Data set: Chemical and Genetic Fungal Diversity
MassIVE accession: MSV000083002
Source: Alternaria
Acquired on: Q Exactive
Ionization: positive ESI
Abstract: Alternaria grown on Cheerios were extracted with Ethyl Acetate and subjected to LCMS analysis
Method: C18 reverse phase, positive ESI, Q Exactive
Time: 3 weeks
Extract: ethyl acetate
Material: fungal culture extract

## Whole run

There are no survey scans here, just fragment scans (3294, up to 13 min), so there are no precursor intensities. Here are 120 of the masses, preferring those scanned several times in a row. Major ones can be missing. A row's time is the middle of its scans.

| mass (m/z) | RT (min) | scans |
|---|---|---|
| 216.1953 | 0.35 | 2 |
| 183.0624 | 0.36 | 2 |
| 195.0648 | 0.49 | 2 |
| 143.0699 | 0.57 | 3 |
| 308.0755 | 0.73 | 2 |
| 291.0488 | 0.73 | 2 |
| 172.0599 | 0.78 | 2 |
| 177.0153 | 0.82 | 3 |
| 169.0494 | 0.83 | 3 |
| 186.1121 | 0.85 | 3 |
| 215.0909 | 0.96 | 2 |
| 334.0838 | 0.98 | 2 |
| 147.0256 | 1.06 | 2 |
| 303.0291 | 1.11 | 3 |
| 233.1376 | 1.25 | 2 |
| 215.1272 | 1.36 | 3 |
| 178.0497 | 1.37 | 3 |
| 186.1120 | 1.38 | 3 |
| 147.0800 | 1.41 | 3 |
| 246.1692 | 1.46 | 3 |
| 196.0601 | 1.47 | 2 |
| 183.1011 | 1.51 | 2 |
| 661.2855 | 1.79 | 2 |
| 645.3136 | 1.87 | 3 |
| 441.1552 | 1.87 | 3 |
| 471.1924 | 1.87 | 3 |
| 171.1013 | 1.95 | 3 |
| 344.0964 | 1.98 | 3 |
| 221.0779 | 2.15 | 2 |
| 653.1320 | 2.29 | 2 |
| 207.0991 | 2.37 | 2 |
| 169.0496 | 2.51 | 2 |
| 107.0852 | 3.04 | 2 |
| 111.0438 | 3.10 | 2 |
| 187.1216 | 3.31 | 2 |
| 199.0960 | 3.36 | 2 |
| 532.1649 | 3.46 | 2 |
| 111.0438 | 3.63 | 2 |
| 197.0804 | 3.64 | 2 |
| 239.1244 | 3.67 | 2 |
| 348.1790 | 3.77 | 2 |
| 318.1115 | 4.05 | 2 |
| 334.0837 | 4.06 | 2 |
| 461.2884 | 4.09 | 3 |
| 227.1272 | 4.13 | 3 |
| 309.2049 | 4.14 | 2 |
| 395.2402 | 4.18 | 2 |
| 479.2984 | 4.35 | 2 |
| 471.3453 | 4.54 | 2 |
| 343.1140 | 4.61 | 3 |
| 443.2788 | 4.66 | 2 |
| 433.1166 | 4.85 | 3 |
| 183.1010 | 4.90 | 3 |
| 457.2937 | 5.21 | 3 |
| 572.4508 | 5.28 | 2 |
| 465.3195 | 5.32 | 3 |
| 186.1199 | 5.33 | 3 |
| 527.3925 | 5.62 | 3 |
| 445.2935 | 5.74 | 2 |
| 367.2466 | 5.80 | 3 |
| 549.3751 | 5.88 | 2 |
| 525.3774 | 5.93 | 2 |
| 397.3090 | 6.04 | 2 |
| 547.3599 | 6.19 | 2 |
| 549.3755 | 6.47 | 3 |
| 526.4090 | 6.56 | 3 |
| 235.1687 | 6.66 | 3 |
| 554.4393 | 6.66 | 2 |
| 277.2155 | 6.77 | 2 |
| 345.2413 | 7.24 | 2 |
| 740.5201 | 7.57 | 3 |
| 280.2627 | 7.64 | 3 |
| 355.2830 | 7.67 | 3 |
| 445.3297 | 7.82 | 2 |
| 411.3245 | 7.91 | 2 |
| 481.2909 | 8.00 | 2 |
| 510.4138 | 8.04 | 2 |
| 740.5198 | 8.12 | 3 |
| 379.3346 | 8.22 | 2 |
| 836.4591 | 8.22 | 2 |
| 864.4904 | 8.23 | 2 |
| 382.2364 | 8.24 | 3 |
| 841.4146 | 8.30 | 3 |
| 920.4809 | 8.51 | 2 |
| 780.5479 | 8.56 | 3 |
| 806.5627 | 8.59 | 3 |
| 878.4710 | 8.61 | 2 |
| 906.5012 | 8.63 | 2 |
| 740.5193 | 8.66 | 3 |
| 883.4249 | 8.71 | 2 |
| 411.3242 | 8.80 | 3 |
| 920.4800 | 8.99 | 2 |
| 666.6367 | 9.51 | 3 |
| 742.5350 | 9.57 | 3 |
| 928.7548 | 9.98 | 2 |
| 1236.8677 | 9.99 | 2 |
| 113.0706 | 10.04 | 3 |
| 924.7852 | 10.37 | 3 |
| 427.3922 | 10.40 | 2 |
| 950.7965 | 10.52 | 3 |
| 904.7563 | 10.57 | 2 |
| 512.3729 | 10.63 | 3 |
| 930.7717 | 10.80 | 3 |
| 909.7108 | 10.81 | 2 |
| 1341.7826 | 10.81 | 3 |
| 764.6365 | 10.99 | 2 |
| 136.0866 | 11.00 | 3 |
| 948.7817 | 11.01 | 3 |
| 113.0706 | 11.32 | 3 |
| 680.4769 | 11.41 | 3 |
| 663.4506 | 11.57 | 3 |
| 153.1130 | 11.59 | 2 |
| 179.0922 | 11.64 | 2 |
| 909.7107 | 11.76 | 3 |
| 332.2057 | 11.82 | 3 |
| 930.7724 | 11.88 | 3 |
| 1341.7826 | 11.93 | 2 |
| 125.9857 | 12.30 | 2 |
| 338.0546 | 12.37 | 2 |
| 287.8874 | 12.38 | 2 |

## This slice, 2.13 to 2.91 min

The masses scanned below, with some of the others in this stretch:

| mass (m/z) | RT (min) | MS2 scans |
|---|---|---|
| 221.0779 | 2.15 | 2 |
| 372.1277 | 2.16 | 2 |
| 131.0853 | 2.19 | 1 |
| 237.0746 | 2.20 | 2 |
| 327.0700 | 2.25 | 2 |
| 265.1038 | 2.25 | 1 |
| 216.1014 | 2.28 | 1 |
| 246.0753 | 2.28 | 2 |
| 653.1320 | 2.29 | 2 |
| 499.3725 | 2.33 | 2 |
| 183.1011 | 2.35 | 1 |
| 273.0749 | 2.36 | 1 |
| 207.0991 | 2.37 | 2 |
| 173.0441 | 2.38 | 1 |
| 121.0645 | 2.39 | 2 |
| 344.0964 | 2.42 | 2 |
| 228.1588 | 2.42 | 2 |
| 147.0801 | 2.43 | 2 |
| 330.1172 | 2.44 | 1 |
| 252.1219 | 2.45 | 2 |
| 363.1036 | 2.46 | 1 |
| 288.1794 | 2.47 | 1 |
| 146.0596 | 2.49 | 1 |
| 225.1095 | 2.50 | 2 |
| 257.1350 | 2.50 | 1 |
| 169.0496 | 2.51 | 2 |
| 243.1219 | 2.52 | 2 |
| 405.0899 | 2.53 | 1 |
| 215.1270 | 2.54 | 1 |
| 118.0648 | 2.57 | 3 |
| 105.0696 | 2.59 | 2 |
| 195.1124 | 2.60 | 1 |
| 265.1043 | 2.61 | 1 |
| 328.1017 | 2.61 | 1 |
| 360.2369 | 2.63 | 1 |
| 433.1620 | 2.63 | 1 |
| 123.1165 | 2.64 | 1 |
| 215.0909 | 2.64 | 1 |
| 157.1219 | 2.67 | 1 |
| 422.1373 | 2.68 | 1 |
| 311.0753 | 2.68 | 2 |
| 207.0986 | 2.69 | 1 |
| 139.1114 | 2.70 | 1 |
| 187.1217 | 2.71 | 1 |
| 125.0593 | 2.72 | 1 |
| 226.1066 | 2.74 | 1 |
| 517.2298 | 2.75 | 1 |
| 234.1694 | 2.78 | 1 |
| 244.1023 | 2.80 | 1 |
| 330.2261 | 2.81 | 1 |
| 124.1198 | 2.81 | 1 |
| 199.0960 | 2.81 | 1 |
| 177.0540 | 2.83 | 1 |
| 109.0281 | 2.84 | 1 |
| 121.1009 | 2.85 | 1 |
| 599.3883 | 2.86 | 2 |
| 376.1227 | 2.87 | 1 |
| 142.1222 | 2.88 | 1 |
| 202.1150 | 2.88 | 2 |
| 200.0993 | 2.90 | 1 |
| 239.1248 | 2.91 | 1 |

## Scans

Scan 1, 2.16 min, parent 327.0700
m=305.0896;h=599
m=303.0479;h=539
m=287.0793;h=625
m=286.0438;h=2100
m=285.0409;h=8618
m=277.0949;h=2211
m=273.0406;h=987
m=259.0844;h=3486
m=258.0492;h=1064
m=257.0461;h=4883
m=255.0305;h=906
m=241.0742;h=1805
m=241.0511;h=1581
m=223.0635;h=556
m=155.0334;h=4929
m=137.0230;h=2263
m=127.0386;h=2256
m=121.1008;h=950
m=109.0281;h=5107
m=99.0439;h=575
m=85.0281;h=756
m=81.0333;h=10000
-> Ion formula probably C14H15O9+.

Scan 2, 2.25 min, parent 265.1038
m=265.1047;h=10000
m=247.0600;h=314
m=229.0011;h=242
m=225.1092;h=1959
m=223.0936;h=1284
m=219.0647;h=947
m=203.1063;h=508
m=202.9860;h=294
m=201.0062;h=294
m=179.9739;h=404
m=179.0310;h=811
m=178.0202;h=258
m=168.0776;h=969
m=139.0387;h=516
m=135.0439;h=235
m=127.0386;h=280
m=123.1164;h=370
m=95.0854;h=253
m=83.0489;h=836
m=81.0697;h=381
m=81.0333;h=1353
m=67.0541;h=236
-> Ion formula probably C12H18NaO5+. This ion alone may not settle the call. Confidence 0.62.
Peak assignments:
m/z 67.0541 C5H7+
m/z 81.0333 C5H5O+
m/z 81.0697 C6H9+
m/z 83.0489 C5H7O+
m/z 95.0854 C7H11+
m/z 123.1164 C9H15+
m/z 127.0386 C6H7O3+
m/z 135.0439 C8H7O2+
m/z 139.0387 C7H7O3+
m/z 168.0776 C9H12O3+•
m/z 179.0310 C7H8NaO4+ (loss of C5H10O)
m/z 223.0936 C10H16NaO4+ (loss of C2H2O)
m/z 265.1047 C12H18NaO5+ (precursor)

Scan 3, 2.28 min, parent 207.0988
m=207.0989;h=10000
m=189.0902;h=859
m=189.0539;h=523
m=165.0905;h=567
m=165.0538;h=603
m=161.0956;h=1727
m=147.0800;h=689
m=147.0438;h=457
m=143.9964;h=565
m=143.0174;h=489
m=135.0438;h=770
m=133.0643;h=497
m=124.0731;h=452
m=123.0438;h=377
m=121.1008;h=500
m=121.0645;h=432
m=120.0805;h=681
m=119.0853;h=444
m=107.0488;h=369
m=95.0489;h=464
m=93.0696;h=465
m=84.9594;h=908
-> Small ions: 95.0489 C6H7O+, 93.0696 C7H9+.

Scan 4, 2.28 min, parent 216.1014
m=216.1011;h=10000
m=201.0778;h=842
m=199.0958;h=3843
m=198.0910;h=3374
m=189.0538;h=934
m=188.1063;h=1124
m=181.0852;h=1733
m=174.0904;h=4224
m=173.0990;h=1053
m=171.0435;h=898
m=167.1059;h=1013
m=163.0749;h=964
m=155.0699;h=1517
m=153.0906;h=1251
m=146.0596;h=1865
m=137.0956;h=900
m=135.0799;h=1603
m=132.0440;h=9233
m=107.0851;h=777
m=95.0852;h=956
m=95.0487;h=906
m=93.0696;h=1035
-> Ion formula C13H14NO2+; adduct and structure open. Confidence 0.99.
Peak assignments:
m/z 93.0696 C7H9+
m/z 95.0487 C6H7O+
m/z 95.0852 C7H11+
m/z 107.0851 C8H11+
m/z 132.0440 C8H6NO+ (loss of C5H8O)
m/z 135.0799 C9H11O+ (loss of C4H3NO)
m/z 146.0596 C9H8NO+ (loss of C4H6O)
m/z 163.0749 C10H11O2+ (loss of C3H3N)
m/z 171.0435 C11H7O2+ (loss of C2H7N)
m/z 174.0904 C11H12NO+ (loss of C2H2O)
m/z 188.1063 C12H14NO+ (loss of CO)
m/z 198.0910 C13H12NO+ (loss of H2O)
m/z 216.1011 C13H14NO2+ (precursor)

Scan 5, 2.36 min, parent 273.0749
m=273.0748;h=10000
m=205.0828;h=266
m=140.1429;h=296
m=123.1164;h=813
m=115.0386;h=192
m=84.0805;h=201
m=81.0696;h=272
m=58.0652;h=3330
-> Ion formula probably C15H13O5+.

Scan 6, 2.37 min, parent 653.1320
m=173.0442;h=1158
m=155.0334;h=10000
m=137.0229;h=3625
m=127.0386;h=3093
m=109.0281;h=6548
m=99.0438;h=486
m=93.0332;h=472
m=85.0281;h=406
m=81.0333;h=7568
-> Tentative formulas, best first: C28H29O18+, score 0.88. The first would be C28H28O18 as [M+H]+. If C28H29O18+: peaks explained: 173.0442 C7H9O5+, 155.0334 C7H7O4+, 137.0229 C7H5O3+, 127.0386 C6H7O3+, 109.0281 C6H5O2+, 99.0438 C5H7O2+, 93.0332 C6H5O+, 85.0281 C4H5O2+, 81.0333 C5H5O+.

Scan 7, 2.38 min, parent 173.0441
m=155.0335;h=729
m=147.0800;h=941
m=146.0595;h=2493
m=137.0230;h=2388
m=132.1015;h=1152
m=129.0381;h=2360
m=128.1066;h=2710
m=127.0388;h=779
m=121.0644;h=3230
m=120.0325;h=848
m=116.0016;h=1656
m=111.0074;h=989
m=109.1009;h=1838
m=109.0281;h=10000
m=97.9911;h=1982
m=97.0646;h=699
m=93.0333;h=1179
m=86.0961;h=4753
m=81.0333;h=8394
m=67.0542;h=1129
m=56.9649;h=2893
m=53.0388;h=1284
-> Precursor loses 2 H2O to 137.0230, CH2O2 + H2O to 109.0281. Small ions: 155.0335 C7H7O4+, 127.0388 C6H7O3+, 111.0074 C5H3O3+, 109.0281 C6H5O2+, 97.0646 C6H9O+, 93.0333 C6H5O+, 81.0333 C5H5O+, 67.0542 C5H7+, 53.0388 C4H5+.

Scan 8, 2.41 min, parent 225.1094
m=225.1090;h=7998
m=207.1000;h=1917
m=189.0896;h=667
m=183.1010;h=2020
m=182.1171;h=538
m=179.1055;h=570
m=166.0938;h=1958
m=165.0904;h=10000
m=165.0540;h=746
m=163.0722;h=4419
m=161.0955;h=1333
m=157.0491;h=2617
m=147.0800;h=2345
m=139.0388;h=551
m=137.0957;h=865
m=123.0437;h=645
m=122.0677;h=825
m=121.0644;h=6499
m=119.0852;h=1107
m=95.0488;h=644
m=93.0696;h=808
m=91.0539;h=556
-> Ion formula probably C10H18NaO4+. Confidence 0.72.
Peak assignments:
m/z 91.0539 C7H7+
m/z 93.0696 C7H9+
m/z 95.0488 C6H7O+
m/z 119.0852 C9H11+
m/z 121.0644 C8H9O+
m/z 123.0437 C7H7O2+
m/z 137.0957 C9H13O+
m/z 147.0800 C10H11O+
m/z 163.0722 C8H12NaO2+ (loss of C2H6O2)
m/z 165.0904 C10H13O2+
m/z 183.1010 C10H15O3+
m/z 225.1090 C10H18NaO4+ (precursor)

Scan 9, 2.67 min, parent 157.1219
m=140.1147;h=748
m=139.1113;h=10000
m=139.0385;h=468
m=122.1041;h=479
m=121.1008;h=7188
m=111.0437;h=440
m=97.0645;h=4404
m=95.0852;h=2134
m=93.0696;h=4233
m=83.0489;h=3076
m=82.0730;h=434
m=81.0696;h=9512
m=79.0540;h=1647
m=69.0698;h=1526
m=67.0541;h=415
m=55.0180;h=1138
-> Likely formula C9H16O2 ([M+H]+, ion C9H17O2+). Confidence 0.98.
Peak assignments:
m/z 55.0180 C3H3O+
m/z 67.0541 C5H7+ (loss of C4H10O2)
m/z 69.0698 C5H9+ (loss of C4H8O2)
m/z 79.0540 C6H7+
m/z 81.0696 C6H9+ (loss of C3H8O2)
m/z 83.0489 C5H7O+ (loss of C4H10O)
m/z 93.0696 C7H9+
m/z 95.0852 C7H11+ (loss of C2H6O2)
m/z 97.0645 C6H9O+ (loss of C3H8O)
m/z 139.1113 C9H15O+ (loss of H2O)
Ranked candidates for C9H16O2 [M+H]+:
Delta-nonalactone, CCCCC1CCCC(=O)O1 0.06
4-(2-hydroxypropan-2-yl)cyclohexan-1-one, CC(C)(O)C1CCC(=O)CC1 0.04
something else 0.90

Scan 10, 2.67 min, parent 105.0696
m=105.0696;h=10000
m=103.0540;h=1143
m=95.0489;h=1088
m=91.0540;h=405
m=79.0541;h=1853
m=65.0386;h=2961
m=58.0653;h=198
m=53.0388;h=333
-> Ion formula C8H9+; adduct and structure open. This scan alone may not settle the call. Confidence 0.95.
Peak assignments:
m/z 53.0388 C4H5+ (loss of C4H4)
m/z 65.0386 C5H5+ (loss of C3H4)
m/z 79.0541 C6H7+ (loss of C2H2)
m/z 91.0540 C7H7+ (loss of CH2)
m/z 105.0696 C8H9+ (precursor)

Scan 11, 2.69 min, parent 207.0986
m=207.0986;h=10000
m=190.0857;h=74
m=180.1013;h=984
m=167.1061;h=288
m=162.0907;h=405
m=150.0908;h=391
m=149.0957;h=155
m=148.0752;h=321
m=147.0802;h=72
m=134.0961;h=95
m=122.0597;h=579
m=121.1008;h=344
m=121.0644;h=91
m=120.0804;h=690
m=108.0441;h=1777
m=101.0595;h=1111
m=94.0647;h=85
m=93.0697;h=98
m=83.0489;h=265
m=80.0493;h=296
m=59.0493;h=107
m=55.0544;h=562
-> Small ions: 150.0908 C9H12NO+, 134.0961 C9H12N+, 101.0595 C5H9O2+, 93.0697 C7H9+, 83.0489 C5H7O+, 59.0493 C3H7O+, 55.0544 C4H7+.

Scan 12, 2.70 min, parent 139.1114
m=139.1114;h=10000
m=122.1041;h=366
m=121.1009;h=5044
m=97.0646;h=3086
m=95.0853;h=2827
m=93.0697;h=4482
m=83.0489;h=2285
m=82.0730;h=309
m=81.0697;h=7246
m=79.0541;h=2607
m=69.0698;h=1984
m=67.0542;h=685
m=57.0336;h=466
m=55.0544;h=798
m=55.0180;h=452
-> Ion formula C9H15O+; adduct and structure open. Confidence 1.00.
Peak assignments:
m/z 55.0180 C3H3O+ (loss of C6H12)
m/z 55.0544 C4H7+ (loss of C5H8O)
m/z 57.0336 C3H5O+ (loss of C6H10)
m/z 67.0542 C5H7+ (loss of C4H8O)
m/z 69.0698 C5H9+ (loss of C4H6O)
m/z 79.0541 C6H7+ (loss of C3H8O)
m/z 81.0697 C6H9+ (loss of C3H6O)
m/z 83.0489 C5H7O+ (loss of C4H8)
m/z 93.0697 C7H9+ (loss of C2H6O)
m/z 95.0853 C7H11+ (loss of C2H4O)
m/z 97.0646 C6H9O+ (loss of C3H6)
m/z 139.1114 C9H15O+ (precursor)

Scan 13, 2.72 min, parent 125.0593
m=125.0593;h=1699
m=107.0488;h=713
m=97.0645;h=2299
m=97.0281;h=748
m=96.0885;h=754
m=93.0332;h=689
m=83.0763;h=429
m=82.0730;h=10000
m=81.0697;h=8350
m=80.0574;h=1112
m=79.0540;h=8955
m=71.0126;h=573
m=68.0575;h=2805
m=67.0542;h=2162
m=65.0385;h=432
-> Ion formula C7H9O2+; adduct and structure open. Confidence 0.99.
Peak assignments:
m/z 65.0385 C5H5+ (loss of C2H4O2)
m/z 67.0542 C5H7+ (loss of C2H2O2)
m/z 71.0126 C3H3O2+ (loss of C4H6)
m/z 79.0540 C6H7+ (loss of CH2O2)
m/z 81.0697 C6H9+ (loss of CO2)
m/z 93.0332 C6H5O+ (loss of CH4O)
m/z 97.0281 C5H5O2+ (loss of C2H4)
m/z 97.0645 C6H9O+ (loss of CO)
m/z 107.0488 C7H7O+ (loss of H2O)
m/z 125.0593 C7H9O2+ (precursor)

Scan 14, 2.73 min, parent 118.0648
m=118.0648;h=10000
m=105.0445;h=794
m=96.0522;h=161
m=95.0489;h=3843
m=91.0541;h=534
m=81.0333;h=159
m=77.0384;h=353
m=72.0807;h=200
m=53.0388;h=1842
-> Ion formula C8H8N+; adduct and structure open.

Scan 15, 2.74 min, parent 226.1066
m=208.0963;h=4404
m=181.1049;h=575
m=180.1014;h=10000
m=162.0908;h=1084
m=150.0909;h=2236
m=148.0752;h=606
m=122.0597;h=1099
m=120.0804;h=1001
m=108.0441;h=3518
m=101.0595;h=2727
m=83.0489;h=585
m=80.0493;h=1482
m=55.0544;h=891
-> Likely formula C11H15NO4 ([M+H]+, ion C11H16NO4+). Confidence 0.99.
Peak assignments:
m/z 55.0544 C4H7+
m/z 80.0493 C5H6N+
m/z 83.0489 C5H7O+
m/z 101.0595 C5H9O2+
m/z 108.0441 C6H6NO+
m/z 120.0804 C8H10N+
m/z 122.0597 C7H8NO+
m/z 148.0752 C9H10NO+ (loss of C2H6O3)
m/z 150.0909 C9H12NO+ (loss of C2H4O3)
m/z 162.0908 C10H12NO+ (loss of CH2O2 + H2O)
m/z 180.1014 C10H14NO2+ (loss of CH2O2)
m/z 208.0963 C11H14NO3+ (loss of H2O)
Ranked candidates for C11H15NO4 [M+H]+:
5-[2-formyl-5-(hydroxymethyl)pyrrol-1-yl]pentanoic acid, O=Cc1ccc(CO)n1CCCCC(=O)O (in silico) 0.11
something else 0.89

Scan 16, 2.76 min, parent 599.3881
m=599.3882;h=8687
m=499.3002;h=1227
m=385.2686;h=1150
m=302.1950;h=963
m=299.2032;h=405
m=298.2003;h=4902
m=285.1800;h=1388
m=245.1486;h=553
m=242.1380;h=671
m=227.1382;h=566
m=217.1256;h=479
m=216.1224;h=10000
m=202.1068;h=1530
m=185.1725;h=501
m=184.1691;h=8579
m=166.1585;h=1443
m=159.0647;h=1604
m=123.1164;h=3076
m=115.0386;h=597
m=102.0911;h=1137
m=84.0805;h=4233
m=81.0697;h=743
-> Ion formula probably C31H55N2O9+. Confidence 0.67.
Peak assignments:
m/z 81.0697 C6H9+
m/z 84.0805 C5H10N+
m/z 102.0911 C5H12NO+
m/z 115.0386 C5H7O3+
m/z 123.1164 C9H15+
m/z 159.0647 C7H11O4+
m/z 166.1585 C11H20N+
m/z 184.1691 C11H22NO+
m/z 202.1068 C9H16NO4+
m/z 216.1224 C10H18NO4+
m/z 227.1382 C11H19N2O3+
m/z 242.1380 C12H20NO4+
m/z 245.1486 C11H21N2O4+
m/z 285.1800 C14H25N2O4+
m/z 298.2003 C16H28NO4+
m/z 302.1950 C15H28NO5+
m/z 385.2686 C20H37N2O5+
m/z 499.3002 C25H43N2O8+
m/z 599.3882 C31H55N2O9+ (precursor)

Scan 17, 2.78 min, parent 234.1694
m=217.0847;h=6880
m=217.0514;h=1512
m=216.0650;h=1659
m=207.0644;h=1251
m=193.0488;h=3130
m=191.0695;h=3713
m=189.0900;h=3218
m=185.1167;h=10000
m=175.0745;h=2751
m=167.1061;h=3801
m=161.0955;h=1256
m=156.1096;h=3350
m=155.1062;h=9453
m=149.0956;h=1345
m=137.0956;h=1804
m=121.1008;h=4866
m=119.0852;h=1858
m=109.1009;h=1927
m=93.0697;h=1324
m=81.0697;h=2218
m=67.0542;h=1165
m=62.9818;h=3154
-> Likely formula C11H20O4 ([M+NH4]+, ion C11H24NO4+). Confidence 0.96.
Peak assignments:
m/z 67.0542 C5H7+
m/z 81.0697 C6H9+
m/z 93.0697 C7H9+
m/z 109.1009 C8H13+
m/z 119.0852 C9H11+
m/z 137.0956 C9H13O+
m/z 149.0956 C10H13O+
m/z 155.1062 C9H15O2+
m/z 167.1061 C10H15O2+
m/z 185.1167 C10H17O3+

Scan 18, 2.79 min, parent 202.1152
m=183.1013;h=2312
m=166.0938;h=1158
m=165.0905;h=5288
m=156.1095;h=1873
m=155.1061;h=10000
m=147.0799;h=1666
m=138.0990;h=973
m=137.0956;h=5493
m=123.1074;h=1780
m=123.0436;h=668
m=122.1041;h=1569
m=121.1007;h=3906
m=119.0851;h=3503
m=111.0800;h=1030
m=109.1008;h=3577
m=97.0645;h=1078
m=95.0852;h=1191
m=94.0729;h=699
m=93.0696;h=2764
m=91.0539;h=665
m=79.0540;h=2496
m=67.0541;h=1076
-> Likely formula C10H16O4 ([M+H]+, ion C10H17O4+). The selected precursor is its M+1 isotope peak. Confidence 0.81.

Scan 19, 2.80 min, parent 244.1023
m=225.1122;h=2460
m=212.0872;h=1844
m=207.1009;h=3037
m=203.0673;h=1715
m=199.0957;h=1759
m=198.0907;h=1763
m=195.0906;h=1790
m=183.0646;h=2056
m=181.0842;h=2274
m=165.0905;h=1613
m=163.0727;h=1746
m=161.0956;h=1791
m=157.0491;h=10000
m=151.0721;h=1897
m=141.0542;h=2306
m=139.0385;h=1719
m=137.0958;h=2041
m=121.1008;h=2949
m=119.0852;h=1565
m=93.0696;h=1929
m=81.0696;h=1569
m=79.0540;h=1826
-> Unassigned.

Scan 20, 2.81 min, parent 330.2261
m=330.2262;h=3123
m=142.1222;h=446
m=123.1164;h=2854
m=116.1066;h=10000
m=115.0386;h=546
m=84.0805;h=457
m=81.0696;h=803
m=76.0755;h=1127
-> Likely formula C17H31NO5 ([M+H]+, ion C17H32NO5+). Confidence 0.97.
Peak assignments:
m/z 76.0755 C3H10NO+
m/z 81.0696 C6H9+
m/z 84.0805 C5H10N+
m/z 115.0386 C5H7O3+
m/z 116.1066 C6H14NO+
m/z 123.1164 C9H15+
m/z 142.1222 C8H16NO+
m/z 330.2262 C17H32NO5+ (precursor)
Ranked candidates for C17H31NO5 [M+H]+:
COCCN1C(C)(C)CC(OC(=O)CCCC(=O)O)CC1(C)C (in silico) 0.09
COCCN1C(C)(C)CC(OC(=O)CCC(=O)OC)CC1(C)C (in silico) 0.06
something else 0.85

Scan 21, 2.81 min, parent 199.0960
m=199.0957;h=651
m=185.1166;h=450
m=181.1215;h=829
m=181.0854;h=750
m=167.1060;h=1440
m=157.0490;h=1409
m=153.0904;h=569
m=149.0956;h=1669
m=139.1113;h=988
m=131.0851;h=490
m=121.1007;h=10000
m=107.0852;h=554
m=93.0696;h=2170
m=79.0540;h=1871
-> Ion formula C10H15O4+; adduct and structure open. Confidence 1.00.
Peak assignments:
m/z 79.0540 C6H7+
m/z 93.0696 C7H9+
m/z 107.0852 C8H11+ (loss of C2H4O4)
m/z 153.0904 C9H13O2+ (loss of CH2O2)
m/z 157.0490 C7H9O4+ (loss of C3H6)
m/z 181.0854 C10H13O3+ (loss of H2O)
m/z 199.0957 C10H15O4+ (precursor)

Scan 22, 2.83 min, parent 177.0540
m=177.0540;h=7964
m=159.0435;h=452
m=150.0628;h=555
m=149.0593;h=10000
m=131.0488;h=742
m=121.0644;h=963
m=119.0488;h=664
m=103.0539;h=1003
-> Ion formula C10H9O3+; adduct and structure open. Confidence 1.00.
Peak assignments:
m/z 103.0539 C8H7+ (loss of C2H2O3)
m/z 119.0488 C8H7O+ (loss of C2H2O2)
m/z 121.0644 C8H9O+ (loss of C2O2)
m/z 131.0488 C9H7O+ (loss of CH2O2)
m/z 149.0593 C9H9O2+ (loss of CO)
m/z 159.0435 C10H7O2+ (loss of H2O)
m/z 177.0540 C10H9O3+ (precursor)

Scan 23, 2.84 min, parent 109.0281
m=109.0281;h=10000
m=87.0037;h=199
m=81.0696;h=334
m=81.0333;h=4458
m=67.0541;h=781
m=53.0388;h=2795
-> Ion formula C6H5O2+; adduct and structure open. Confidence 1.00.
Peak assignments:
m/z 53.0388 C4H5+ (loss of C2O2)
m/z 81.0333 C5H5O+ (loss of CO)
m/z 109.0281 C6H5O2+ (precursor)
Ranked candidates:
1,4-benzoquinone, O=C1C=CC(=O)C=C1 as [M+H]+ 0.27
5-Hydroxymethyl-2-furancarboxaldehyde, O=Cc1ccc(CO)o1 as [M+H-H2O]+ 0.10
1,2-Benzoquinone, O=C1C=CC=CC1=O as [M+H]+ 0.06
something else 0.57

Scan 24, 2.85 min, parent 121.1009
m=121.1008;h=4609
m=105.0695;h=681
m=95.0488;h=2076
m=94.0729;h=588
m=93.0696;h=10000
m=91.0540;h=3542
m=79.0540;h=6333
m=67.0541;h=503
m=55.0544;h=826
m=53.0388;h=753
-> Ion formula C9H13+; adduct and structure open. Confidence 1.00.
Peak assignments:
m/z 53.0388 C4H5+ (loss of C5H8)
m/z 55.0544 C4H7+ (loss of C5H6)
m/z 67.0541 C5H7+ (loss of C4H6)
m/z 79.0540 C6H7+ (loss of C3H6)
m/z 91.0540 C7H7+ (loss of C2H6)
m/z 93.0696 C7H9+ (loss of C2H4)
m/z 105.0695 C8H9+ (loss of CH4)

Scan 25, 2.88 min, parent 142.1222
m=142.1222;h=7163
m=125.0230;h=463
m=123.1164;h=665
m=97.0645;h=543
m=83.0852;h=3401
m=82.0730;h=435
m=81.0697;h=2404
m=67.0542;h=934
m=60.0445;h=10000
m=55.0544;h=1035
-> Likely formula C8H15NO ([M+H]+, ion C8H16NO+). Confidence 0.91.
Peak assignments:
m/z 55.0544 C4H7+ (loss of C4H9NO)
m/z 60.0445 C2H6NO+ (loss of C6H10)
m/z 67.0542 C5H7+ (loss of C3H9NO)
m/z 81.0697 C6H9+ (loss of C2H7NO)
m/z 83.0852 C6H11+ (loss of C2H5NO)
m/z 97.0645 C6H9O+ (loss of C2H7N)
m/z 142.1222 C8H16NO+ (precursor)
Ranked candidates for C8H15NO [M+H]+:
N-Cyclohexylacetamide, CC(=O)NC1CCCCC1 0.47
something else 0.53

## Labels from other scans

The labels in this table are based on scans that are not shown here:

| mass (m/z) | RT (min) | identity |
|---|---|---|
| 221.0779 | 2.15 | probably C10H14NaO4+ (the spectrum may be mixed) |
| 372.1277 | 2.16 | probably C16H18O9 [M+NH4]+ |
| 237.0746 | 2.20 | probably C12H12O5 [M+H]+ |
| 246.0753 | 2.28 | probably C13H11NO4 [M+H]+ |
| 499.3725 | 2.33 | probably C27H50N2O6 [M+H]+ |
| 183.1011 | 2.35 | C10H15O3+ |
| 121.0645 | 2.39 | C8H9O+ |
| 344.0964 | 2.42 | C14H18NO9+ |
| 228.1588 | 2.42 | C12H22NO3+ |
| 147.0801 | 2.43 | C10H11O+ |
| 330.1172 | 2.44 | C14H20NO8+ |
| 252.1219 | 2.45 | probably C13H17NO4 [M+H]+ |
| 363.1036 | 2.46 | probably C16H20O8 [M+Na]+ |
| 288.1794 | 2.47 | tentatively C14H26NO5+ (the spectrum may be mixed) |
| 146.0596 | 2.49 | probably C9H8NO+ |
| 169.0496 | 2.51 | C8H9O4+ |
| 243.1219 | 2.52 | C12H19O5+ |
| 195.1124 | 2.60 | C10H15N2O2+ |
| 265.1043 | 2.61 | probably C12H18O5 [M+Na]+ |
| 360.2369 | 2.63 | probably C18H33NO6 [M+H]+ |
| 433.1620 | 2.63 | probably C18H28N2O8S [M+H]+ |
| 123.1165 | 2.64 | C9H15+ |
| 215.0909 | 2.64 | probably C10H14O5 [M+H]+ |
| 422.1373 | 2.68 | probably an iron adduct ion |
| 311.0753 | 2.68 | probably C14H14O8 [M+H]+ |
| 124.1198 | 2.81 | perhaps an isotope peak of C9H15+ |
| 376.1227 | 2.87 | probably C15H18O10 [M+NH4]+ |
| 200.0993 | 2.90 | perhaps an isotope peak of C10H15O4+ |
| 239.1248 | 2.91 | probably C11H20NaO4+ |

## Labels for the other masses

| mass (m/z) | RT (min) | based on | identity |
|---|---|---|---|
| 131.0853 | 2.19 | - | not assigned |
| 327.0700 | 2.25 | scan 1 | tentatively C14H15O9+ |
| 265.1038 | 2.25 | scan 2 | tentatively C12H18NaO5+ |
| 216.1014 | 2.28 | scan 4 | C13H14NO2+ |
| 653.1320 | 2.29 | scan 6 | not assigned |
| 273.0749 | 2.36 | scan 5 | tentatively C15H13O5+ |
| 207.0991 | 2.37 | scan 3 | not assigned |
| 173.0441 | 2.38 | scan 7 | not assigned |
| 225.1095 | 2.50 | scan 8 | tentatively C10H18NaO4+ |
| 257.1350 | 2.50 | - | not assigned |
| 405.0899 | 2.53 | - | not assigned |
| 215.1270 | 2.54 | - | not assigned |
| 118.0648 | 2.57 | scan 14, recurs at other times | probably C8H8N+ (perhaps background, or a peak's tail) |
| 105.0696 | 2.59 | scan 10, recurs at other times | probably C8H9+ (perhaps background, or a peak's tail) |
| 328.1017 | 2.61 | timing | probably [M+NH4]+ of the molecule that gives 311.0753 (C14H14O8) |
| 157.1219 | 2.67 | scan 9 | probably C9H16O2 [M+H]+ |
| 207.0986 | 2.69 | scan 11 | not assigned |
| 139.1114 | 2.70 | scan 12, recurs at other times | C9H15O+ (perhaps background, or a peak's tail) |
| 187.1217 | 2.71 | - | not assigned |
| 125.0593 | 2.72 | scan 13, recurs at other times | C7H9O2+ (perhaps background, or a peak's tail) |
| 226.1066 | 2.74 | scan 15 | probably C11H15NO4 [M+H]+ |
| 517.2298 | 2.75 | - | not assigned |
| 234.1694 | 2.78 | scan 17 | probably C11H20O4 [M+NH4]+ |
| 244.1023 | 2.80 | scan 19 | not assigned |
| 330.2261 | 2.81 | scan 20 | probably C17H31NO5 [M+H]+ |
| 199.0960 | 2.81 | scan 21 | C10H15O4+ |
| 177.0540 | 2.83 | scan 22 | C10H9O3+ |
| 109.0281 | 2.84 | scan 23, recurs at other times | C6H5O2+ (perhaps background, or a peak's tail) |
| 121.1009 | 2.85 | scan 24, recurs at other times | C9H13+ (perhaps background, or a peak's tail) |
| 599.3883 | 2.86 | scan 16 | tentatively C31H55N2O9+ |
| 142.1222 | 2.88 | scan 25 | probably C8H15NO [M+H]+ |
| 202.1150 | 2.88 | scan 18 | perhaps an isotope peak of C10H17O4+ |

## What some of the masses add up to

- At 2.68 min, 2 masses probably come from one molecule, C14H14O8: 311.0753 [M+H]+ and 328.1017 [M+NH4]+.